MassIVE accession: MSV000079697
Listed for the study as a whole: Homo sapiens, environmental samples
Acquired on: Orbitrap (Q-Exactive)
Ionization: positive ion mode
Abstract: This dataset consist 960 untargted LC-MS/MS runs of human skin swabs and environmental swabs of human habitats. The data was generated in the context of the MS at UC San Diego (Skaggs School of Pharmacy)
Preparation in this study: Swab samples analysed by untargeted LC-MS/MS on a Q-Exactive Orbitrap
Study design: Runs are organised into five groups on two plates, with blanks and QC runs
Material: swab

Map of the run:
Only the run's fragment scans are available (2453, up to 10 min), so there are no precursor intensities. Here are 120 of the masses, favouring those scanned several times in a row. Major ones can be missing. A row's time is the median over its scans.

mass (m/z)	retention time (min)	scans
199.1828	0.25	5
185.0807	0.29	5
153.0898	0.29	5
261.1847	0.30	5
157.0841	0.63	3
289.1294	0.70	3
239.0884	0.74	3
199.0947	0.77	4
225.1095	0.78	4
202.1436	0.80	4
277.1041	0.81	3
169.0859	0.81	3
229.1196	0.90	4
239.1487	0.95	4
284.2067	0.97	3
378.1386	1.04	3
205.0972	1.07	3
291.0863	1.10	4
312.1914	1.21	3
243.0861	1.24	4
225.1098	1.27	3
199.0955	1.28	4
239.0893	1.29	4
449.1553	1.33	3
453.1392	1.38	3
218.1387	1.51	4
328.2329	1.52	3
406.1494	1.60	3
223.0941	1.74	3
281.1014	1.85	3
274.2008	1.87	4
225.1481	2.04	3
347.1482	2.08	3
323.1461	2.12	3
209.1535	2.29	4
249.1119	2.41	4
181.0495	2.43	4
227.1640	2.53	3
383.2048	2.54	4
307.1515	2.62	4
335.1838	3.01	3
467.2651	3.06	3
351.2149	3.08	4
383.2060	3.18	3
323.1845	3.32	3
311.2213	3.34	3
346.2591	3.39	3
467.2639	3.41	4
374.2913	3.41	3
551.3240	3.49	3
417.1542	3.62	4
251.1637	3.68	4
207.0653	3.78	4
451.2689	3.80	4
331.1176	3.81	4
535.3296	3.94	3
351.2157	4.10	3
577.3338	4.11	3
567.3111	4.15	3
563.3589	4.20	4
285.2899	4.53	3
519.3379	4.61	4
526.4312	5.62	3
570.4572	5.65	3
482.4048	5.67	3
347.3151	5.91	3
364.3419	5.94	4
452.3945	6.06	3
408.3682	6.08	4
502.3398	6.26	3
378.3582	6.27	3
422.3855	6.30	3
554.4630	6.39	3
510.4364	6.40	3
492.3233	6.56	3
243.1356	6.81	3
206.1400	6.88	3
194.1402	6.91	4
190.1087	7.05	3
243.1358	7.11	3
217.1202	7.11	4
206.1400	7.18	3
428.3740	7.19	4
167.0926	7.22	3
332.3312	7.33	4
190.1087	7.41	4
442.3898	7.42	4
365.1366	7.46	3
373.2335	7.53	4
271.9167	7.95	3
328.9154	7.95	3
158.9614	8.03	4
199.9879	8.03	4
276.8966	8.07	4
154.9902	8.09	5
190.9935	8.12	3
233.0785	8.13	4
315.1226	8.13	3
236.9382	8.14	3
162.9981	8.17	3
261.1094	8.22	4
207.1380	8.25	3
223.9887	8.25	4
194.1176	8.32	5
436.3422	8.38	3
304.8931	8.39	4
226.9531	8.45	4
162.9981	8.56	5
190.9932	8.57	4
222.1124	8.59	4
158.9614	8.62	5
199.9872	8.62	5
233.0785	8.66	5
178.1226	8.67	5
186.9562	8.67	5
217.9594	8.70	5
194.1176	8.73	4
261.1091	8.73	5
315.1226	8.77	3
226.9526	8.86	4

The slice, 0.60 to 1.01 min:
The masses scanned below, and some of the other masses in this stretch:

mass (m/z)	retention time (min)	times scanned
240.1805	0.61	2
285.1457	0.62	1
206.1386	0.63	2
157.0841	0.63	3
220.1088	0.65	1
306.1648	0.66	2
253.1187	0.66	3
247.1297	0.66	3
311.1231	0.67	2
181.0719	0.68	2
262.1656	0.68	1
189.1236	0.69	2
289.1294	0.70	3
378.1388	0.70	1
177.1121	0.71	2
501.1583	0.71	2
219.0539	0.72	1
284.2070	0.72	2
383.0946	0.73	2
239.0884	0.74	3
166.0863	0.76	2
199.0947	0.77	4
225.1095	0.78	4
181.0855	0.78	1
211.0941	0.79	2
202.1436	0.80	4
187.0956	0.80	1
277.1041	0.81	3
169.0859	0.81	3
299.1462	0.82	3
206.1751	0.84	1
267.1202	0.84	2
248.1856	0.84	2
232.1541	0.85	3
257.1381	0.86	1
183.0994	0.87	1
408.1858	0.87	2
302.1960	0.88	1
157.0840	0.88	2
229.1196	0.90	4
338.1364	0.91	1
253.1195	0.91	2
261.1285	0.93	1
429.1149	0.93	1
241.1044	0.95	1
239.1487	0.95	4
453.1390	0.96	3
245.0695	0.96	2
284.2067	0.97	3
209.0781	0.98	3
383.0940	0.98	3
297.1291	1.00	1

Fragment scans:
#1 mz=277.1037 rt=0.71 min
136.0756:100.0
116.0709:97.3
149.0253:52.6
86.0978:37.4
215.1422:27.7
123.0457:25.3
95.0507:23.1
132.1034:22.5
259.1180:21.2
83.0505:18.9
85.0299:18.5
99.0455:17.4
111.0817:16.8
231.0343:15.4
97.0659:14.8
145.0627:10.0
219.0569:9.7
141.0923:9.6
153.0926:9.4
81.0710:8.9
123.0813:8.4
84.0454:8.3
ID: Low-mass fragments fit 116.0709 C5H10NO2+.

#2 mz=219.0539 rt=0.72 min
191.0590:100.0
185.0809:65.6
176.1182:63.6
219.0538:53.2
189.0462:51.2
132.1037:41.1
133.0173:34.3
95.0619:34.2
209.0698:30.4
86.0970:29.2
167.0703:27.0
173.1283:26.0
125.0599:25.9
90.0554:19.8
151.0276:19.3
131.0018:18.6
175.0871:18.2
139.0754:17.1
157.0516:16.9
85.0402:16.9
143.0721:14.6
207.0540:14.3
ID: Likely iron adduct ion: FeC5H15N4O2+. This scan alone may not settle the call. Confidence 0.87.

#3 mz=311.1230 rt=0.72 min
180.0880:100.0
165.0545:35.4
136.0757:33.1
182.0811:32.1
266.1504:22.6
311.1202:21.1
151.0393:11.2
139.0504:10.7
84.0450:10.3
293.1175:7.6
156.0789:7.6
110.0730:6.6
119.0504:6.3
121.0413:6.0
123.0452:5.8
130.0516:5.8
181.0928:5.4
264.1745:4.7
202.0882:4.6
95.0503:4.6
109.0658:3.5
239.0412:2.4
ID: Best ion formula, uncertain: C14H19N2O6+. Confidence 0.89.
Annotated peaks: 84.0450: C4H6NO+; 136.0757: C8H10NO+; 139.0504: C6H7N2O2+; 151.0393: C8H7O3+; 165.0545: C9H9O3+; 182.0811: C9H12NO3+; 311.1202: precursor

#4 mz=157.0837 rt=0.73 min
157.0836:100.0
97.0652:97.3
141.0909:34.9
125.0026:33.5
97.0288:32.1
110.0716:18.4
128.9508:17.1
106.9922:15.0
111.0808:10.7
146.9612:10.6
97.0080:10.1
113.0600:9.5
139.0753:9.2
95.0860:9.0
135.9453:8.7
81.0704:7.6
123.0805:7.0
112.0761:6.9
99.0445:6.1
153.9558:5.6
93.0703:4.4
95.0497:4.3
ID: Best ion formula, uncertain: C6H14NaO3+. This spectrum alone may not be enough to confirm it.

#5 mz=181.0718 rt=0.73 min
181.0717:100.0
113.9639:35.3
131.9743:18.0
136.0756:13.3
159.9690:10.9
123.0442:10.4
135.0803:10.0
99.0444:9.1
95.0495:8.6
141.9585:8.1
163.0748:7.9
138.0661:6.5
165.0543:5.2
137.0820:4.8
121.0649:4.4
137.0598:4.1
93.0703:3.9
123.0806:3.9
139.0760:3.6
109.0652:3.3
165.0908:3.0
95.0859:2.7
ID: Best ion formula, uncertain: C7H9N4O2+.

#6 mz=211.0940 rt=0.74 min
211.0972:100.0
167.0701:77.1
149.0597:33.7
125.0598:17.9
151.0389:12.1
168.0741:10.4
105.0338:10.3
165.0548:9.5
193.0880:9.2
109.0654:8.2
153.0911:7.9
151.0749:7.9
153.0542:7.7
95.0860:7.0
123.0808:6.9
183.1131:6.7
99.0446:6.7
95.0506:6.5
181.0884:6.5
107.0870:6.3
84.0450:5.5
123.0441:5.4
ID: Low-mass fragments fit 99.0446 C5H7O2+, 95.0860 C7H11+.

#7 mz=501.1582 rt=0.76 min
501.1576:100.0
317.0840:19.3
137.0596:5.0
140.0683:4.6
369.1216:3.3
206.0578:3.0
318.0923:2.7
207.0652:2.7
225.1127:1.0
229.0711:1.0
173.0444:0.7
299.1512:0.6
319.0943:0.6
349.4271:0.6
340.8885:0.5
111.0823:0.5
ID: Tentatively COc1cc(OC)c(OC2OC(COC3OCC(O)(CO)C3O)C(O)C(O)C2O)c(OC)c1 or a related isomer (C20H30O13, [M+Na]+). Confidence 0.51. Class: Organooxygen compounds.
Annotated peaks: 137.0596: C8H9O2+; 206.0578: C11H10O4+•; 207.0652: C11H11O4+; 225.1127: C12H17O4+; 229.0711: C10H13O6+; 317.0840: C11H18NaO9+; 501.1576: precursor

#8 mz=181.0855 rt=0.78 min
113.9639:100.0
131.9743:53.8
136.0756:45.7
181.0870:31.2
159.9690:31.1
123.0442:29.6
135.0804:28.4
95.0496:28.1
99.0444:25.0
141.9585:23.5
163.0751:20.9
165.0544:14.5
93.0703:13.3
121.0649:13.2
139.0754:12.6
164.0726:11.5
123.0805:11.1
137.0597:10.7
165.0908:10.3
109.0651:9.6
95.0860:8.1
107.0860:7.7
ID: Best ion formula, uncertain: C10H13O3+.

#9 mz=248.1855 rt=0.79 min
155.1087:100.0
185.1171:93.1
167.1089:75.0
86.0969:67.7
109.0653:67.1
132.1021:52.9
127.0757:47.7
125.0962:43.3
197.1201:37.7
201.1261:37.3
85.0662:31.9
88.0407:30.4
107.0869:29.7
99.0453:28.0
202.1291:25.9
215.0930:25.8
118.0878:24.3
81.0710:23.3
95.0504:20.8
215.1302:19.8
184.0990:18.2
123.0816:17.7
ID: Best ion formula, uncertain: C12H26NO4+. This scan alone may not settle the call.

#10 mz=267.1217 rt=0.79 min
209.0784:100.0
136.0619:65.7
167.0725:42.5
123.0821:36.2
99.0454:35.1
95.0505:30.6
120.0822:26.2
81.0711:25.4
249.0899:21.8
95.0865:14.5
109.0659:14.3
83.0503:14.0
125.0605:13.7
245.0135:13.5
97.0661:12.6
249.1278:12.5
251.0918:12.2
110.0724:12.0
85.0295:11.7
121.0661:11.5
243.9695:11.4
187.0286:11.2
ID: Low-mass fragments fit 136.0619 C5H6N5+. Often a marker: 136.0619 (protonated adenine); isomers are possible.

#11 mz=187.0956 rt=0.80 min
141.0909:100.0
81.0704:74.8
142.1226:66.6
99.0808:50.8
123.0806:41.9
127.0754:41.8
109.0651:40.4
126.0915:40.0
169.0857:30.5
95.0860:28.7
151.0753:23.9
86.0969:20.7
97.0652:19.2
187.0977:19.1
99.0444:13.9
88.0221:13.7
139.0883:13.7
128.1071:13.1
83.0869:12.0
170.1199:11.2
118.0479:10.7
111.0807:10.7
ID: Losses from the precursor: H2O to 169.0857, 2 H2O to 151.0753, CH2O2 to 141.0909, C2H4O2 to 127.0754. Low-mass fragments fit 141.0909 C8H13O2+, 127.0754 C7H11O2+, 126.0915 C7H12NO+, 111.0807 C7H11O+, 109.0651 C7H9O+, 99.0808 C6H11O+, 99.0444 C5H7O2+, 97.0652 C6H9O+, 95.0860 C7H11+, 81.0704 C6H9+.

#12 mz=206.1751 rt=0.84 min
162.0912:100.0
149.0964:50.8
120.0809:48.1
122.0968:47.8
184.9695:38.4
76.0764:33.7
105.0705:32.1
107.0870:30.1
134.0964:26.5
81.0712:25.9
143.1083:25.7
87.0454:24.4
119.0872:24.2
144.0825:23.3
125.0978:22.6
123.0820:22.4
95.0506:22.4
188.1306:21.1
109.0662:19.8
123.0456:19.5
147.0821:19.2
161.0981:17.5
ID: Best ion formula, uncertain: C10H24NO3+. This scan alone may not settle the call. Some main peaks are unassigned, so the spectrum may be mixed.

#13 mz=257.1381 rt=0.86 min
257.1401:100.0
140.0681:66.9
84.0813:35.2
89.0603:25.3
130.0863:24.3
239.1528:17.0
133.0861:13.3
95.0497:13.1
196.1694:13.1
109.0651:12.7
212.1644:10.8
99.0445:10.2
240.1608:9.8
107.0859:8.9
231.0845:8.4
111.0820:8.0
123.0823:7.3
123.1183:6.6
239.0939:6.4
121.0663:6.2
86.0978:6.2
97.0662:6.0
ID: Low-mass fragments fit 133.0861 C6H13O3+, 109.0651 C7H9O+, 107.0859 C8H11+, 99.0445 C5H7O2+, 95.0497 C6H7O+, 89.0603 C4H9O2+, 84.0813 C5H10N+. Often a marker: 133.0861 (polyethylene glycol unit), 89.0603 (polyethylene glycol unit), 84.0813 (lysine or pipecolate immonium); isomers are possible.

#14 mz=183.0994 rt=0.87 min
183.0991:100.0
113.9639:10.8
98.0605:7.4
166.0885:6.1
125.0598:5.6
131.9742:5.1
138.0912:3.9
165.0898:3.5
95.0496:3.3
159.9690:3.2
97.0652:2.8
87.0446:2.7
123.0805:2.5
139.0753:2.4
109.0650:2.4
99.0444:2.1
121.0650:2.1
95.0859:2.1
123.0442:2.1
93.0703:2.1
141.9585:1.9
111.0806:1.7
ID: The ion is C6H11N6O+. Possibly formed in the source.

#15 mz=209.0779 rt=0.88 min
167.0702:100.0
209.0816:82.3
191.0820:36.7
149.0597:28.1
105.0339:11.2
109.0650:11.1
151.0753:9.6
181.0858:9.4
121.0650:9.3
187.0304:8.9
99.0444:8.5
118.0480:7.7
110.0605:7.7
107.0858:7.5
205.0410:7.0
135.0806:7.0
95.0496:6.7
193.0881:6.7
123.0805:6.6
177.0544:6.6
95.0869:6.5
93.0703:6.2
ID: Low-mass fragments fit 109.0650 C7H9O+, 107.0858 C8H11+, 99.0444 C5H7O2+, 95.0496 C6H7O+, 93.0703 C7H9+.

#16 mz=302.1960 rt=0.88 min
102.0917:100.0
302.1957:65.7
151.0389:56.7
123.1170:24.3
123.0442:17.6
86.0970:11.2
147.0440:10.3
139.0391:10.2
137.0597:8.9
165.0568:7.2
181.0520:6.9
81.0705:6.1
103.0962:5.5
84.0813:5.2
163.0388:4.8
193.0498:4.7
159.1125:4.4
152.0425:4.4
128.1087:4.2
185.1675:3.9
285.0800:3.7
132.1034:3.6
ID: [M+H]+ of C15H27NO5; best candidate, uncertain: CC1(C)CC(OC(=O)CCC(=O)O)CC(C)(C)N1CCO. Confidence 0.70.
Ranked candidates for C15H27NO5 [M+H]+: CC1(C)CC(OC(=O)CCC(=O)O)CC(C)(C)N1CCO, p=0.70; other, p=0.30
Annotated peaks: 81.0705: C6H9+; 84.0813: C5H10N+; 86.0970: C5H12N+; 102.0917: C5H12NO+; 123.0442: C7H7O2+; 123.1170: C9H15+; 137.0597: C8H9O2+; 139.0391: C7H7O3+; 147.0440: C9H7O2+; 151.0389: C8H7O3+; 163.0388: C9H7O3+; 302.1957: precursor

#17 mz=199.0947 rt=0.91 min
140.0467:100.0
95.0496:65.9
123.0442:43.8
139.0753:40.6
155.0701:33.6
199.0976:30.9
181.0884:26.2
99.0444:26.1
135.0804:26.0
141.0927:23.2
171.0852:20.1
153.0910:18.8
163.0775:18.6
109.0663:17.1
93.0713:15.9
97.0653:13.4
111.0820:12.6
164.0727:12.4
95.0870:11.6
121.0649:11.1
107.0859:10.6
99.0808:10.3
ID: Low-mass fragments fit 155.0701 C8H11O3+, 135.0804 C9H11O+, 123.0442 C7H7O2+, 121.0649 C8H9O+, 99.0808 C6H11O+.

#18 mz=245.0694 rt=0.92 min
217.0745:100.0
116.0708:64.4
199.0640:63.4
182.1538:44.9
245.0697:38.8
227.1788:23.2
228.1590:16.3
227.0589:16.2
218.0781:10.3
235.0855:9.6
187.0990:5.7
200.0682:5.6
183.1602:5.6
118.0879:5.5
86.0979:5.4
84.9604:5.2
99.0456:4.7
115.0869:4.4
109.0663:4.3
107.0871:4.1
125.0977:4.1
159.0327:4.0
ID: Likely metal adduct ion. This scan alone may not settle the call. Confidence 0.83.

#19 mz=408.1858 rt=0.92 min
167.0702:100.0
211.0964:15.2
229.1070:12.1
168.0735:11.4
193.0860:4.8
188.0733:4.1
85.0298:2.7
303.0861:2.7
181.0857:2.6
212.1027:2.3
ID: Tentatively COc1cc(CC(O)CO)cc(OC)c1OC1OC(CO)C(O)C(O)C1O or a related isomer (C17H26O10, [M+NH4]+). Confidence 0.53.
Annotated peaks: 167.0702: C9H11O3+; 193.0860: C11H13O3+; 211.0964: C11H15O4+; 229.1070: C11H17O5+

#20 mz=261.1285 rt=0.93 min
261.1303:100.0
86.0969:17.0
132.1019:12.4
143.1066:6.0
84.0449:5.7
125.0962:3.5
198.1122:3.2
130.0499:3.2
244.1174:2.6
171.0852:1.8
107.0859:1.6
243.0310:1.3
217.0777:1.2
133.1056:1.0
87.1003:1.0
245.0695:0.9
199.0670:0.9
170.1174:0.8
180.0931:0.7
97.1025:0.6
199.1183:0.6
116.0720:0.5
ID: Low-mass fragments fit 143.1066 C8H15O2+, 132.1019 C6H14NO2+, 130.0499 C5H8NO3+, 107.0859 C8H11+, 86.0969 C5H12N+, 84.0449 C4H6NO+. Often a marker: 86.0969 (leucine or isoleucine immonium), 84.0449 (glutamate or glutamine fragment); isomers are possible.

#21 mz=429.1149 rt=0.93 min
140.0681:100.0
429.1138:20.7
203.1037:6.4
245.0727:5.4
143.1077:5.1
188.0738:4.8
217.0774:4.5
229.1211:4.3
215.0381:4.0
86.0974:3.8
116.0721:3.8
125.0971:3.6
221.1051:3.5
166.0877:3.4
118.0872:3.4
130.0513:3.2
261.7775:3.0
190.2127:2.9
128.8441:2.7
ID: Elutes with scan 19, and together they fit one molecule, C17H26O10, as [M+NH4]+ there and [M+K]+ here. That would make the ion C17H26KO10+.

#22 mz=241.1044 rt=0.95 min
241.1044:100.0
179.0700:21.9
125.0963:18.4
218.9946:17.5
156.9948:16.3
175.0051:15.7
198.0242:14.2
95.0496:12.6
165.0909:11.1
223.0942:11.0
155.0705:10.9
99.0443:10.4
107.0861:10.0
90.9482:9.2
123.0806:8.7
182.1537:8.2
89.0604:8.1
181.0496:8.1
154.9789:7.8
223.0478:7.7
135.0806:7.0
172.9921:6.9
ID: Best ion formula, uncertain: C10H18NaO5+. This spectrum alone may not be enough to confirm it.

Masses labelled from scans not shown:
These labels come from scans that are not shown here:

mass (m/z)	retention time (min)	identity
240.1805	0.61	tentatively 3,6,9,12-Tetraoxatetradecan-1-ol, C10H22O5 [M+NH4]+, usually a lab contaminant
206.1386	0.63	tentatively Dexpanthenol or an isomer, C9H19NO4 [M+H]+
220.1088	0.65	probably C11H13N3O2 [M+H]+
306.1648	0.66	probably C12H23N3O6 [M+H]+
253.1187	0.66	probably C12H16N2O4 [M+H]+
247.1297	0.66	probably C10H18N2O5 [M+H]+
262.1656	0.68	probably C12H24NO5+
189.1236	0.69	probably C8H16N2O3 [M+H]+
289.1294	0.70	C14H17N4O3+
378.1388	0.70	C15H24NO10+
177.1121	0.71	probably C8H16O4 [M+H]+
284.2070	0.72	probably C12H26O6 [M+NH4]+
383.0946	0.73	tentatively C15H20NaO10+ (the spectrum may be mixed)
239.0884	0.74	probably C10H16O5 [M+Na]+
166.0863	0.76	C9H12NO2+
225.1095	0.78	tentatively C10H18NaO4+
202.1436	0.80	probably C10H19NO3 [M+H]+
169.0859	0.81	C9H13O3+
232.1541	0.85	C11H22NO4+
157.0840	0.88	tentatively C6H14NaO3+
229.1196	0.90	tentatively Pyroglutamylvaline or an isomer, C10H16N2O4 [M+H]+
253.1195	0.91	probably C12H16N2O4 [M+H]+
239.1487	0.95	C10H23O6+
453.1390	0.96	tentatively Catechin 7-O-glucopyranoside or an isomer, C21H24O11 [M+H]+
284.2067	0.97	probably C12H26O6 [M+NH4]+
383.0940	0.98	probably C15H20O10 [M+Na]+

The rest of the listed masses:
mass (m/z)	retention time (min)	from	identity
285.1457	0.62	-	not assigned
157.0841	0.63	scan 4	tentatively C6H14NaO3+
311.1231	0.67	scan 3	tentatively C14H19N2O6+
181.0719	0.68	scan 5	tentatively C7H9N4O2+
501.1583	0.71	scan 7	tentatively COc1cc(OC)c(OC2OC(COC3OCC(O)(CO)C3O)C(O)C(O)C2O)c(OC)c1 or an isomer, C20H30O13 [M+Na]+
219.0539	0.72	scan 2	probably an iron adduct ion
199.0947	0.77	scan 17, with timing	probably [M+Na]+ of the molecule that gives 177.1121 (C8H16O4)
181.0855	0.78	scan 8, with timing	probably [M+H-2H2O]+ of the molecule that gives 239.0884 (C10H16O5)
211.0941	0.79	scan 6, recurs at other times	not assigned (perhaps background, or a peak's tail)
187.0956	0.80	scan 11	not assigned
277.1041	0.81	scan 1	not assigned
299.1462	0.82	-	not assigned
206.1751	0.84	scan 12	tentatively C10H24NO3+ (the spectrum may be mixed)
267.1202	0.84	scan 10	not assigned
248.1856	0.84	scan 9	tentatively C12H26NO4+
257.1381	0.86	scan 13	not assigned
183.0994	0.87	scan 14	probably C6H11N6O+
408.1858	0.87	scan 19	tentatively COc1cc(CC(O)CO)cc(OC)c1OC1OC(CO)C(O)C(O)C1O or an isomer, C17H26O10 [M+NH4]+
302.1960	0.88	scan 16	tentatively CC1(C)CC(OC(=O)CCC(=O)O)CC(C)(C)N1CCO, C15H27NO5 [M+H]+, usually a lab contaminant
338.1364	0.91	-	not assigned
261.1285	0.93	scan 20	not assigned
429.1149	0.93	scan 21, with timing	probably [M+K]+ of the molecule that gives 408.1858 (tentatively COc1cc(CC(O)CO)cc(OC)c1OC1OC(CO)C(O)C(O)C1O or an isomer)
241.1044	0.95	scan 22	tentatively C10H18NaO5+
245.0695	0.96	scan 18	probably a metal adduct ion
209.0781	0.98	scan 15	not assigned
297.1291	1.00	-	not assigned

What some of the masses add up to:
- At 0.71 min, 2 masses probably come from one molecule, C8H16O4: 177.1121 [M+H]+ and 199.0947 [M+Na]+.
- At 0.74 min, 2 masses probably come from one molecule, C10H16O5: 239.0884 [M+Na]+ and 181.0855 [M+H-2H2O]+.
- At 0.87 min, 2 masses probably come from one molecule, tentatively COc1cc(CC(O)CO)cc(OC)c1OC1OC(CO)C(O)C(O)C1O or an isomer (C17H26O10): 408.1858 [M+NH4]+ and 429.1149 [M+K]+.